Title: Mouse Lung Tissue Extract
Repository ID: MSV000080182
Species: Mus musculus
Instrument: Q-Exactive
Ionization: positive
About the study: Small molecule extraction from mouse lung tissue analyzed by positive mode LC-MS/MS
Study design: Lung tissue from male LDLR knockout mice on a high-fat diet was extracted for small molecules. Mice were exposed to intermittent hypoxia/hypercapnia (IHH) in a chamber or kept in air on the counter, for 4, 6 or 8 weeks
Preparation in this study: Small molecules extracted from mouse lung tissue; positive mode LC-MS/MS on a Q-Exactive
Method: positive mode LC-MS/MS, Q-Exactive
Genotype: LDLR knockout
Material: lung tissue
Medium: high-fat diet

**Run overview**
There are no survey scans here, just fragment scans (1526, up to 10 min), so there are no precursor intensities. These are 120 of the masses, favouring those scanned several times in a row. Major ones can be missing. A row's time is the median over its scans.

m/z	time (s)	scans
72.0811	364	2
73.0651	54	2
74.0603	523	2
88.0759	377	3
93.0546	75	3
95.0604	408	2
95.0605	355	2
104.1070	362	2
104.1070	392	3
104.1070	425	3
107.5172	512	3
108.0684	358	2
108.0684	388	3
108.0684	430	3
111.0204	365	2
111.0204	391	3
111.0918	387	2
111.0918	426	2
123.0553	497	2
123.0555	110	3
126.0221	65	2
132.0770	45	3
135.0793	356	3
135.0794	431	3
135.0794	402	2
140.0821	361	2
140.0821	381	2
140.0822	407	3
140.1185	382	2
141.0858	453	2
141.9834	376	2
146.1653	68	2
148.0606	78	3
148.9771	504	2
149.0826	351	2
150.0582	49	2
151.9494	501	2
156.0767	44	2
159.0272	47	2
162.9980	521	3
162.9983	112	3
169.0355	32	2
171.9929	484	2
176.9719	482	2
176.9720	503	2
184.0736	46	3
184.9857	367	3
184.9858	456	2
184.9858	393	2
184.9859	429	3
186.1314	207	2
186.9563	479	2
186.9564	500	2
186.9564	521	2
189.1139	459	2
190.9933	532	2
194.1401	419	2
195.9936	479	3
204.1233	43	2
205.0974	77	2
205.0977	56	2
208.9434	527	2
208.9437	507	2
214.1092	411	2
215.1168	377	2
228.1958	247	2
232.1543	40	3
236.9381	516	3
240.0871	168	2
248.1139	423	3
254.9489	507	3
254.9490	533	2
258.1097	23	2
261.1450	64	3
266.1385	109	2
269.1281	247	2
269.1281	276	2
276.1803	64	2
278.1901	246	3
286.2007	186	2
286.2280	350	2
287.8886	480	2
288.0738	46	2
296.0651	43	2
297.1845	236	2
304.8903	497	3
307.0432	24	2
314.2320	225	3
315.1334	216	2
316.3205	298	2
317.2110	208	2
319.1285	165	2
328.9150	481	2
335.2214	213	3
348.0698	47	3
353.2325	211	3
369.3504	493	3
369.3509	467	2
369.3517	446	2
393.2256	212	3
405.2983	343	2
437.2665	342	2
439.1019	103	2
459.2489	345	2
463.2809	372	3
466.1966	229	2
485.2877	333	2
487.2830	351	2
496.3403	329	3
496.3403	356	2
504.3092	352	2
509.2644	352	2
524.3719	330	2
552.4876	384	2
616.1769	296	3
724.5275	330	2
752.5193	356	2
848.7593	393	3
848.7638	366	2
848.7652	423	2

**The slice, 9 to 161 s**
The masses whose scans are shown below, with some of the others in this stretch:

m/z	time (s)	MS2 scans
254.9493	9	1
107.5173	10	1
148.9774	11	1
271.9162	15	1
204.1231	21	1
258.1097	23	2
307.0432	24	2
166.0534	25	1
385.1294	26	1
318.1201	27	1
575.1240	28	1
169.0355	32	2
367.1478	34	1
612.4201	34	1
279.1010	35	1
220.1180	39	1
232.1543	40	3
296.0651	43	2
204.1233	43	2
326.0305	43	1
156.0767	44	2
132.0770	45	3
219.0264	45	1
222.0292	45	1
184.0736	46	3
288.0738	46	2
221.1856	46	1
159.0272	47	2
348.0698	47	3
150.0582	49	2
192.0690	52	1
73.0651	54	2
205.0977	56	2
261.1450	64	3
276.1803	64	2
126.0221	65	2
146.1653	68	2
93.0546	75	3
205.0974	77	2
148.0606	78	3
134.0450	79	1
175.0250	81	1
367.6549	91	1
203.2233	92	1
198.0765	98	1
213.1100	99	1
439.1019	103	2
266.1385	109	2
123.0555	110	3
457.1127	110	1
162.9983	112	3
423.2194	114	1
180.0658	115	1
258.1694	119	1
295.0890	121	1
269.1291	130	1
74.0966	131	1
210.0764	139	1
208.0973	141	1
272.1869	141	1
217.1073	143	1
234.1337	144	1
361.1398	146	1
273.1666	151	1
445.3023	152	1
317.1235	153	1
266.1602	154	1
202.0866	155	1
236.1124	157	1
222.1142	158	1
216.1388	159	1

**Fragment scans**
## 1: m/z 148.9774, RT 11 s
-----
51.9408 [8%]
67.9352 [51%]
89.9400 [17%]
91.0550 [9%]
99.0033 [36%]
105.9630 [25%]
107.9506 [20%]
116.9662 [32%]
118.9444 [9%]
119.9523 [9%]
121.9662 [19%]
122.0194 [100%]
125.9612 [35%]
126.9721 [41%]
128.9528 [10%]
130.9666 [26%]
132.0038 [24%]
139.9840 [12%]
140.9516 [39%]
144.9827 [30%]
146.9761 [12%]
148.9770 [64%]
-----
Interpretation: Likely inorganic or metal-containing ion.

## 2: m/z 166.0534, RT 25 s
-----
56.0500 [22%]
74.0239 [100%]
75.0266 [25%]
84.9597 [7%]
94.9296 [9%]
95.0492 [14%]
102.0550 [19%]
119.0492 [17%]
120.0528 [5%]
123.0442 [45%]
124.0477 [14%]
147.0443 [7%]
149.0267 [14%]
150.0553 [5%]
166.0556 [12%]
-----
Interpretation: Likely Methionine sulfoxide, C[S+]([O-])CCC(N)C(=O)O (C5H11NO3S, [M+H]+). Likely class: Carboxylic acids and derivatives.
Candidates for C5H11NO3S [M+H]+, with the chance of each:
- Methionine sulfoxide, C[S+]([O-])CCC(N)C(=O)O 76%
- other 24%
Fragment ions:
- 56.0500 C3H6N+ (C2H6O3S lost)
- 74.0239 C2H4NO2+ (C3H8OS lost)
- 102.0550 C4H8NO2+ (*CCC(N)C(=O)O)
- 149.0267 C5H9O3S+ (NH3 lost)

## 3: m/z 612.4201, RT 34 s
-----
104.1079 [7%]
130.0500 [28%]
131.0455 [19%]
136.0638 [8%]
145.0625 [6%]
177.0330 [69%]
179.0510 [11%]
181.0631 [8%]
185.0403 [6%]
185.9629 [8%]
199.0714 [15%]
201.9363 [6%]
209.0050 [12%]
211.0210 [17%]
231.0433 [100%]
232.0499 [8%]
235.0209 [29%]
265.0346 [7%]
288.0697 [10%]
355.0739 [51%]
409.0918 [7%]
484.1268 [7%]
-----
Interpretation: Low-mass fragments fit 130.0500 C5H8NO3+, 104.1079 C5H14NO+.

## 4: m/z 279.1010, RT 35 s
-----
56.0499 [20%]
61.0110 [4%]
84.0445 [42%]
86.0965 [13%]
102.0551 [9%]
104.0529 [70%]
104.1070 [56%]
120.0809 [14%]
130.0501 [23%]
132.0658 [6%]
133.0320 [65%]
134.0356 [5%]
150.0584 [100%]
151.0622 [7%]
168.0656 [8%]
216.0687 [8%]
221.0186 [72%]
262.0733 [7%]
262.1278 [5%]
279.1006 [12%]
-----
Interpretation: [M+H]+ of C10H18N2O5S; best candidate, uncertain: gamma-Glutamylmethionine, CSCCC(NC(=O)CCC(N)C(=O)O)C(=O)O. Likely class: Carboxylic acids and derivatives.
Candidates for C10H18N2O5S [M+H]+, with the chance of each:
- gamma-Glutamylmethionine, CSCCC(NC(=O)CCC(N)C(=O)O)C(=O)O 65%
- other 35%
Fragment ions:
- 56.0499 C3H6N+
- 61.0110 C2H5S+
- 84.0445 C4H6NO+ (C6H13NO4S lost)
- 86.0965 C5H12N+ (C5H7NO5S lost)
- 102.0551 C4H8NO2+ (C6H11NO3S lost)
- 104.0529 C4H10NS+ (C6H9NO5 lost)
- 104.1070 C5H14NO+ (C5H5NO4S lost)
- 120.0809 C8H10N+
- 130.0501 C5H8NO3+ (C5H11NO2S lost)
- 132.0658 C5H10NO3+ (C5H9NO2S lost)
- 133.0320 C5H9O2S+ (C5H10N2O3 lost)
- 150.0584 C5H12NO2S+ (C5H7NO3 lost)
- 168.0656 C8H10NO3+
- 216.0687 C9H14NO3S+ (CH5NO2 lost)
- 262.0733 C10H16NO5S+ (NH3 lost)
- 279.1006 C10H19N2O5S+ (precursor)

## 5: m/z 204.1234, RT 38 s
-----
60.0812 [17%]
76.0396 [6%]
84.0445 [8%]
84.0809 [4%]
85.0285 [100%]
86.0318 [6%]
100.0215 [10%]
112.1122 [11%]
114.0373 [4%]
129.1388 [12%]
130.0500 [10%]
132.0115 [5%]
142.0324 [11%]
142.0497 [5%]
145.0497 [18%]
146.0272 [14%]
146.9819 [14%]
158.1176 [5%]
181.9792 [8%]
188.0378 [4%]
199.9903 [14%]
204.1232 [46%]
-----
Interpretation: Tentatively Acetylcarnitine, CC(=O)OC(CC(=O)O)C[N+](C)(C)C or a related isomer (C9H18NO4, [M]+).
Fragment ions:
- 60.0812 C3H10N+ (C6H8O4 lost)
- 76.0396 C2H6NO2+ (C7H12O2 lost)
- 84.0445 C4H6NO+ (C5H12O3 lost)
- 84.0809 C5H10N+ (C4H8O4 lost)
- 85.0285 C4H5O2+ (C5H13NO2 lost)
- 112.1122 C7H14N+ (C2H4O4 lost)
- 130.0500 C5H8NO3+ (C4H10O lost)
- 142.0497 C6H8NO3+
- 145.0497 C6H9O4+ (C3H9N lost)
- 158.1176 C8H16NO2+ (CH2O2 lost)
- 204.1232 C9H18NO4+ (precursor)

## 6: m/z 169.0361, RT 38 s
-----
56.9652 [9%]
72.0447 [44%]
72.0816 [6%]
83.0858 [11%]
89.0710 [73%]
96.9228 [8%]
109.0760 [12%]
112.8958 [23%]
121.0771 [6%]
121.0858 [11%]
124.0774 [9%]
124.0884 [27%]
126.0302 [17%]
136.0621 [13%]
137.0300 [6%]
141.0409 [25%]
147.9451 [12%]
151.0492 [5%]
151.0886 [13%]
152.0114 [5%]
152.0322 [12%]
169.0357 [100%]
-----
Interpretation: Best ion formula, uncertain: C5H5N4O3+. This scan alone may not settle the call. Some main peaks are unassigned, so the spectrum may be mixed.

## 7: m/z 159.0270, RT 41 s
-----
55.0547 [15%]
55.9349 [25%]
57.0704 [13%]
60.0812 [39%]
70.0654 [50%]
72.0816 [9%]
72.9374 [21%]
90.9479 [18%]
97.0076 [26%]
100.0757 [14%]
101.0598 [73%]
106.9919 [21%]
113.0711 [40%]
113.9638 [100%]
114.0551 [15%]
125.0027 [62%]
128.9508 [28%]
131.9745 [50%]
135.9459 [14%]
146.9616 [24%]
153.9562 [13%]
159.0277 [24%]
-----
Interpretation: Likely inorganic or metal-containing ion. This scan alone may not settle the call.

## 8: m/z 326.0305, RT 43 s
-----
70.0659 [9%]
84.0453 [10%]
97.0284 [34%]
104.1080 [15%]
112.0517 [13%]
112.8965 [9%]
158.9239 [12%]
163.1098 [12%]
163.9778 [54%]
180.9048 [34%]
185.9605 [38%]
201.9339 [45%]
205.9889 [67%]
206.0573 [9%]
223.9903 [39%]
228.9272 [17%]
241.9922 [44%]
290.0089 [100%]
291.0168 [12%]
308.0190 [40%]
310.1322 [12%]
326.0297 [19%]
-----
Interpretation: C8H17KNO8S+; most likely C8H17NO8S as [M+K]+. No structure assigned. Another ion of the same compound would help confirm this.
Fragment ions:
- 70.0659 C4H8N+
- 84.0453 C4H6NO+
- 97.0284 C5H5O2+
- 104.1080 C5H14NO+
- 112.0517 C4H11KN+
- 163.9778 C2H7KNO3S+ (C6H10O5 lost)
- 205.9889 C4H9KNO4S+ (C4H8O4 lost)
- 290.0089 C8H13KNO6S+ (2 H2O lost)
- 308.0190 C8H15KNO7S+ (H2O lost)
- 326.0297 C8H17KNO8S+ (precursor)

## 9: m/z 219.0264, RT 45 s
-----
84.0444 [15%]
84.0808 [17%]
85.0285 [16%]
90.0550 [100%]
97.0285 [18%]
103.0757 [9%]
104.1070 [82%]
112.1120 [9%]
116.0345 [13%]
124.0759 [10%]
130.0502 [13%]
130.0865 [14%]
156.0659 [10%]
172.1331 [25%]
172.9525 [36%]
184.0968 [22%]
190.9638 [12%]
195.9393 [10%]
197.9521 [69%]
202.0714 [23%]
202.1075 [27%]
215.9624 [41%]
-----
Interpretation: Low-mass fragments fit 130.0502 C5H8NO3+, 116.0345 C4H6NO3+, 90.0550 C3H8NO2+, 85.0285 C4H5O2+, 84.0444 C4H6NO+.

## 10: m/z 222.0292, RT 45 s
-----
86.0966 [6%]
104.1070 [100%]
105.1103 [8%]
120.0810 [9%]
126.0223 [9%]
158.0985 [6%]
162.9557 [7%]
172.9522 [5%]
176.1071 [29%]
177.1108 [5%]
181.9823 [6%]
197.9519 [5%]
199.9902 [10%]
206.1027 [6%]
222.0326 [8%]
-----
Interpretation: C5H14KNO4P+; most likely C5H14NO4P as [M+K]+. No structure assigned.
Candidates for C5H14NO4P [M+K]+, with the chance of each:
- Phosphocholine, C[N+](C)(C)CCOP(=O)([O-])O 15%
- other 85%
Fragment ions:
- 86.0966 C5H12N+ (H2KO4P lost)
- 104.1070 C5H14NO+ (KO3P lost)
- 162.9557 C2H5KO4P+ (C3H9N lost)

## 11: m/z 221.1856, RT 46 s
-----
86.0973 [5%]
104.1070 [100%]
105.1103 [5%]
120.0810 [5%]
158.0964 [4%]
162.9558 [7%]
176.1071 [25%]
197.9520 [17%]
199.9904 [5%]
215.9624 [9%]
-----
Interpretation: Low-mass fragments fit 104.1070 C5H14NO+, 86.0973 C5H12N+.

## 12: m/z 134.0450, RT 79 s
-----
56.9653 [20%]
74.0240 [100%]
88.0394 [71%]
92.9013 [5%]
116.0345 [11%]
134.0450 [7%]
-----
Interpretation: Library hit: Aspartic acid; C4H7NO4; [M+H]+; NC(CC(=O)O)C(=O)O. Compound class: Carboxylic acids and derivatives.
Fragment ions:
- 74.0240 C2H4NO2+ (C2H4O2 lost)
- 88.0394 C3H6NO2+ (CH2O2 lost)
- 116.0345 C4H6NO3+ (H2O lost)
- 134.0450 C4H8NO4+ (precursor)

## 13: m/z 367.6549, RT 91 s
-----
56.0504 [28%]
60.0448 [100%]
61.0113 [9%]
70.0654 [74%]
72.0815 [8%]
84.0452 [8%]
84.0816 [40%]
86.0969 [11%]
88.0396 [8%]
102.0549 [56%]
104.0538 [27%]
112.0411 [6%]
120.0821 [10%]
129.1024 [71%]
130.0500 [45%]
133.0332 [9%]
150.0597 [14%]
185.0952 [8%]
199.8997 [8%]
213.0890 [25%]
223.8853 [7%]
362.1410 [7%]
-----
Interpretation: Low-mass fragments fit 130.0500 C5H8NO3+, 102.0549 C4H8NO2+, 88.0396 C3H6NO2+, 86.0969 C5H12N+, 84.0816 C5H10N+, 84.0452 C4H6NO+, 72.0815 C4H10N+, 70.0654 C4H8N+, 60.0448 C2H6NO+, 56.0504 C3H6N+.

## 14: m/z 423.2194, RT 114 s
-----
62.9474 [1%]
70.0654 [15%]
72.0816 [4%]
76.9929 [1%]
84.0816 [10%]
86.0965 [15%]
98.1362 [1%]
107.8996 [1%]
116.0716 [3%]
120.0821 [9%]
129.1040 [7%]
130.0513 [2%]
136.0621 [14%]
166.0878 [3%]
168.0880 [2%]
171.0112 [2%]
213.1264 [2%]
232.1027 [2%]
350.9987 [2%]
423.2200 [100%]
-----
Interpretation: Low-mass fragments fit 116.0716 C5H10NO2+, 86.0965 C5H12N+, 84.0816 C5H10N+, 72.0816 C4H10N+, 70.0654 C4H8N+.

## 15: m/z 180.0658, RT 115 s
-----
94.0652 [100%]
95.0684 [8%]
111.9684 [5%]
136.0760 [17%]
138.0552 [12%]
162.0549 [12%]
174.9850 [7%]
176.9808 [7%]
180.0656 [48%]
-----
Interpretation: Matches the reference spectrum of 4-Acetamidobenzoic acid. Formula C9H9NO3, ion [M+H]+, structure CC(=O)Nc1ccc(C(=O)O)cc1. Belongs to Benzenoids > Benzene and substituted derivatives.
Fragment ions:
- 94.0652 C6H8N+ (C3H2O3 lost)
- 136.0760 C8H10NO+ (CO2 lost)
- 138.0552 C7H8NO2+ (C2H2O lost)
- 162.0549 C9H8NO2+ (H2O lost)
- 180.0656 C9H10NO3+ (precursor)

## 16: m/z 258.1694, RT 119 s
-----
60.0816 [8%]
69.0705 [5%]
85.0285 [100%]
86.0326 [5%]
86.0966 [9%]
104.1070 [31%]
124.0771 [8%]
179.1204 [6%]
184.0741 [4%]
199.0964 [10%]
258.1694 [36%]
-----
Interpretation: Lipid: CAR 6:1 (C13H23NO4, [M+H]+).
Fragment ions:
- 60.0816 C3H10N+ (C10H14O4 lost)
- 69.0705 C5H9+ (C8H15NO4 lost)
- 85.0285 C4H5O2+ (C9H19NO2 lost)
- 86.0966 C5H12N+ (C8H12O4 lost)
- 104.1070 C5H14NO+ (C8H10O3 lost)
- 199.0964 C10H15O4+ (C3H9N lost)
- 258.1694 C13H24NO4+ (precursor)

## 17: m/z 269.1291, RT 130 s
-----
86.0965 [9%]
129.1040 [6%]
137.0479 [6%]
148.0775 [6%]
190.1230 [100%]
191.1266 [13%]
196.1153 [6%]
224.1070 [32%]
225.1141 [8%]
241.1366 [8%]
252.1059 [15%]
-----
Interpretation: Best ion formula, uncertain: C16H17N2O2+.

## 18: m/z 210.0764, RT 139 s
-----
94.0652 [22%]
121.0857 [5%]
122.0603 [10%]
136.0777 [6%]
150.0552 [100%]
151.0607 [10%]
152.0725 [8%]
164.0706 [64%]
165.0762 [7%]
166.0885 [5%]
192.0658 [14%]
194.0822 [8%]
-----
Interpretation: The ion is C10H12NO4+.
Fragment ions:
- 94.0652 C6H8N+ (C4H4O4 lost)
- 122.0603 C7H8NO+ (C3H4O3 lost)
- 150.0552 C8H8NO2+ (C2H4O2 lost)
- 164.0706 C9H10NO2+ (CH2O2 lost)
- 192.0658 C10H10NO3+ (H2O lost)

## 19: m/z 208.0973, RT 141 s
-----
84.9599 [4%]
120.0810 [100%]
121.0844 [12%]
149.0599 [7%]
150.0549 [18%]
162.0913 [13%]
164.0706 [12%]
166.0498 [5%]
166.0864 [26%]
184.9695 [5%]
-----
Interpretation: C11H13NO3, [M+H]+: N-acetylphenylalanine or an isomer (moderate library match). CC(=O)NC(Cc1ccccc1)C(=O)O. Compound class: Organic acids and derivatives / Carboxylic acids and derivatives.
Fragment ions:
- 120.0810 C8H10N+ (C3H4O3 lost)
- 149.0599 C9H9O2+ (C2H5NO lost)
- 162.0913 C10H12NO+ (CH2O2 lost)
- 166.0864 C9H12NO2+ (C2H2O lost)

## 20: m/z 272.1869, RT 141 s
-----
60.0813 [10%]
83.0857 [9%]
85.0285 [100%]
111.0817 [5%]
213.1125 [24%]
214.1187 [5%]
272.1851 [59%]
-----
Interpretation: [M+H]+ of CAR 7:1, C14H25NO4 (rule-based lipid annotation).
Fragment ions:
- 60.0813 C3H10N+
- 83.0857 C6H11+ (C8H15NO4 lost)
- 85.0285 C4H5O2+ (C10H21NO2 lost)
- 213.1125 C11H17O4+ (C3H9N lost)
- 272.1851 C14H26NO4+ (precursor)

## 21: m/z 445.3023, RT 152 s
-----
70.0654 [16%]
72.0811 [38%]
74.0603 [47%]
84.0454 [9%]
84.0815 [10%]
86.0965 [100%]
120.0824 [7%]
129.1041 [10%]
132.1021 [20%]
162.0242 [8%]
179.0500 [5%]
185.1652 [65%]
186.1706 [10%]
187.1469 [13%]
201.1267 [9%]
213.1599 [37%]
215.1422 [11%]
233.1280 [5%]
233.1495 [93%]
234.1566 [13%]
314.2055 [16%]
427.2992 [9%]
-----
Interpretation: C21H41N4O6+; most likely C21H40N4O6 as [M+H]+. No structure assigned.
Fragment ions:
- 70.0654 C4H8N+
- 72.0811 C4H10N+
- 74.0603 C3H8NO+
- 84.0454 C4H6NO+
- 84.0815 C5H10N+
- 86.0965 C5H12N+
- 132.1021 C6H14NO2+
- 179.0500 C13H7O+
- 185.1652 C10H21N2O+
- 201.1267 C14H17O+
- 213.1599 C11H21N2O2+
- 233.1280 C13H17N2O2+
- 233.1495 C10H21N2O4+

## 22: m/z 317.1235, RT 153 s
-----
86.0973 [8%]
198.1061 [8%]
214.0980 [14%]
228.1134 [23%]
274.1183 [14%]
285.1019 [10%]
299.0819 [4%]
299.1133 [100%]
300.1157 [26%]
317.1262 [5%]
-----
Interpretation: C15H17N4O4+; most likely C15H16N4O4 as [M+H]+. No structure assigned. Likely class: Pteridines and derivatives.
Fragment ions:
- 86.0973 C5H12N+
- 214.0980 C12H12N3O+ (C3H5NO3 lost)
- 228.1134 C13H14N3O+ (C2H3NO3 lost)
- 274.1183 C14H16N3O3+ (HNCO lost)
- 299.1133 C15H15N4O3+ (H2O lost)
- 317.1262 C15H17N4O4+ (precursor)

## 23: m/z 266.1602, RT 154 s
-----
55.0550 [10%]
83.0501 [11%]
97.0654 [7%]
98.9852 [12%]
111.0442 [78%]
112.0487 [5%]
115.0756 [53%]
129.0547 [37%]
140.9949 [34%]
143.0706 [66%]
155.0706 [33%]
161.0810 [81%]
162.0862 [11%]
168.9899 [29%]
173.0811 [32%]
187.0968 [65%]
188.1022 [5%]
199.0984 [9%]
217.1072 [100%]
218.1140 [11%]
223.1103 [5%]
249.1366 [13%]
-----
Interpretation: C11H24NO6+; most likely C11H20O6 as [M+NH4]+. No structure assigned.
Candidates for C11H20O6 [M+NH4]+, with the chance of each:
- 6-O-[2-(2-hydroxyethoxy)ethyl] 1-O-methyl hexanedioate, COC(=O)CCCCC(=O)OCCOCCO (in silico) 15%
- O=C(O)CCCCCC(=O)OCCOCCO (in silico) 3%
- other 82%
Fragment ions:
- 55.0550 C4H7+
- 83.0501 C5H7O+
- 97.0654 C6H9O+
- 111.0442 C6H7O2+
- 115.0756 C6H11O2+ (C5H13NO4 lost)
- 129.0547 C6H9O3+
- 143.0706 C7H11O3+
- 155.0706 C8H11O3+
- 161.0810 C7H13O4+ (C4H11NO2 lost)
- 173.0811 C8H13O4+
- 187.0968 C9H15O4+
- 217.1072 C10H17O5+

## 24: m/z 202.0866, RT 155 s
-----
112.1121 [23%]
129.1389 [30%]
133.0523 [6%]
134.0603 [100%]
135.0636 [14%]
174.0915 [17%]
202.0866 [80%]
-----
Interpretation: The ion is C12H12NO2+.
Candidates for C12H11NO2 [M+H]+, with the chance of each:
- 1H-indol-5-yl cyclopropanecarboxylate, O=C(Oc1ccc2[nH]ccc2c1)C1CC1 8%
- 1H-indol-3-yl but-2-enoate, CC=CC(=O)Oc1c[nH]c2ccccc12 4%
- other 88%
Fragment ions:
- 134.0603 C8H8NO+ (C4H4O lost)
- 174.0915 C11H12NO+ (CO lost)
- 202.0866 C12H12NO2+ (precursor)

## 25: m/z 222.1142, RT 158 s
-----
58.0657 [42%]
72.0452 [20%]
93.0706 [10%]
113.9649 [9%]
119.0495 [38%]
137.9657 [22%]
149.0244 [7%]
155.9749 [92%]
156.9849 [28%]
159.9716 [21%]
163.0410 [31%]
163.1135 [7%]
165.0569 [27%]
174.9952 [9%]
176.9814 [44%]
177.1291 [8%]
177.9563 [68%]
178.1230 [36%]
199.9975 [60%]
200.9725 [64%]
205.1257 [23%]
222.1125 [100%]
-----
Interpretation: C12H16NO3+; most likely C12H15NO3 as [M+H]+. No structure assigned. Some main peaks are unassigned, so the spectrum may be mixed.

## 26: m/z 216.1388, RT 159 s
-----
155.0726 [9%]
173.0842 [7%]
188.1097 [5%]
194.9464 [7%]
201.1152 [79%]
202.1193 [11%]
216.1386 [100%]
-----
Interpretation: The ion is C14H18NO+. Another ion of the same compound would help confirm this.
Fragment ions:
- 155.0726 C11H9N+•
- 201.1152 C13H15NO+•
- 216.1386 C14H18NO+ (precursor)

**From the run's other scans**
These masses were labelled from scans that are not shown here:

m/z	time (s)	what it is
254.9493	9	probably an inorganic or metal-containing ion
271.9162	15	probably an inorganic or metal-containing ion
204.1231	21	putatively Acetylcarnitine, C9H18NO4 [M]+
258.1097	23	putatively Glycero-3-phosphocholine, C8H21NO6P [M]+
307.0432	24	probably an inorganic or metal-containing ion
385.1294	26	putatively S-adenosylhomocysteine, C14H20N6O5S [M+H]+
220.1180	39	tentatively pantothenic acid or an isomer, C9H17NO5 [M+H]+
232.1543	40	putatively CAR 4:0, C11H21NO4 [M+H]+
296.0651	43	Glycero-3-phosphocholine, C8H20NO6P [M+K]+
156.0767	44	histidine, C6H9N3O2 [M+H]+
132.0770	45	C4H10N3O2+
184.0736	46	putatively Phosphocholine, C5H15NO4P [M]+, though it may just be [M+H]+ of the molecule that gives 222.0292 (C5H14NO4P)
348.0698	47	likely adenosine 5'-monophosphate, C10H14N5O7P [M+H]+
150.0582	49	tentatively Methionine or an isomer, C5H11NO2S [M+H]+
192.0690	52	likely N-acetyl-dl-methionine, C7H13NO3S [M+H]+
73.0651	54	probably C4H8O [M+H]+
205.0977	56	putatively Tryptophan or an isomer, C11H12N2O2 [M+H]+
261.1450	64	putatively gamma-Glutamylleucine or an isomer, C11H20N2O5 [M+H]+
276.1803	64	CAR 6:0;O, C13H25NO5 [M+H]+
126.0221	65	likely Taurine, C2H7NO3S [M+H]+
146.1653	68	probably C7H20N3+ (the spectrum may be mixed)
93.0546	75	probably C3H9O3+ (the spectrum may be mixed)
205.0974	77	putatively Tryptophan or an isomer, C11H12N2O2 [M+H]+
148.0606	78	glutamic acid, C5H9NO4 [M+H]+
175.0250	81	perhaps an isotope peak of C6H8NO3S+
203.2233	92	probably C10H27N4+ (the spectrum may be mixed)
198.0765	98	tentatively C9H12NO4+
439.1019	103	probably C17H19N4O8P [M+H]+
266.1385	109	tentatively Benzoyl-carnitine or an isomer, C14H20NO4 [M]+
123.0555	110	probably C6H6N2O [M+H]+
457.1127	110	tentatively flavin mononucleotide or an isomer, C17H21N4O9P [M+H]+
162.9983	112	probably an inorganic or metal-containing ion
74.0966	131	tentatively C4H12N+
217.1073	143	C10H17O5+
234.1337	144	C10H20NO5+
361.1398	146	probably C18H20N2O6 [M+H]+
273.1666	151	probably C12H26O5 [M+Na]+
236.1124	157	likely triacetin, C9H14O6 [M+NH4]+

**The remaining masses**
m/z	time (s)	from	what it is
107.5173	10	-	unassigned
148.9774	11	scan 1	probably an inorganic or metal-containing ion
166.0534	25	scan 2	likely Methionine sulfoxide, C5H11NO3S [M+H]+
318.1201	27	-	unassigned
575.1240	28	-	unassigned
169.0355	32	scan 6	tentatively C5H5N4O3+ (the spectrum may be mixed)
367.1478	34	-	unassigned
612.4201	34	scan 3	unassigned
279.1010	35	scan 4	tentatively gamma-Glutamylmethionine, C10H18N2O5S [M+H]+
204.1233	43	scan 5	tentatively Acetylcarnitine or an isomer, C9H18NO4 [M]+
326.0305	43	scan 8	probably C8H17NO8S [M+K]+
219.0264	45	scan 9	unassigned
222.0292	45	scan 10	probably C5H14NO4P [M+K]+
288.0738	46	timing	probably [M+H]+ of the molecule that gives 326.0305 (C8H17NO8S)
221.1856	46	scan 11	unassigned
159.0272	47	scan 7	probably an inorganic or metal-containing ion
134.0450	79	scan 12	putatively Aspartic acid, C4H7NO4 [M+H]+
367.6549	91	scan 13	unassigned
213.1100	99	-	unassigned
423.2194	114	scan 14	unassigned
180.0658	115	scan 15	putatively 4-Acetamidobenzoic acid, C9H9NO3 [M+H]+
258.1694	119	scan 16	CAR 6:1, C13H23NO4 [M+H]+
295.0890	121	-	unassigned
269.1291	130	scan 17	tentatively C16H17N2O2+
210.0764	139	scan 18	C10H12NO4+
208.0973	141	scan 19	tentatively N-acetylphenylalanine or an isomer, C11H13NO3 [M+H]+
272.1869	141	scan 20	CAR 7:1, C14H25NO4 [M+H]+
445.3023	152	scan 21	probably C21H40N4O6 [M+H]+
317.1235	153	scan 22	probably C15H16N4O4 [M+H]+
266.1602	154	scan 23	probably C11H20O6 [M+NH4]+
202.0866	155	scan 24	C12H12NO2+
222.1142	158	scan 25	probably C12H15NO3 [M+H]+ (the spectrum may be mixed)
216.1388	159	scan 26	probably C14H18NO+

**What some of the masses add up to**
- At 43 s, 2 masses probably come from one molecule, C8H17NO8S: 326.0305 [M+K]+ and 288.0738 [M+H]+.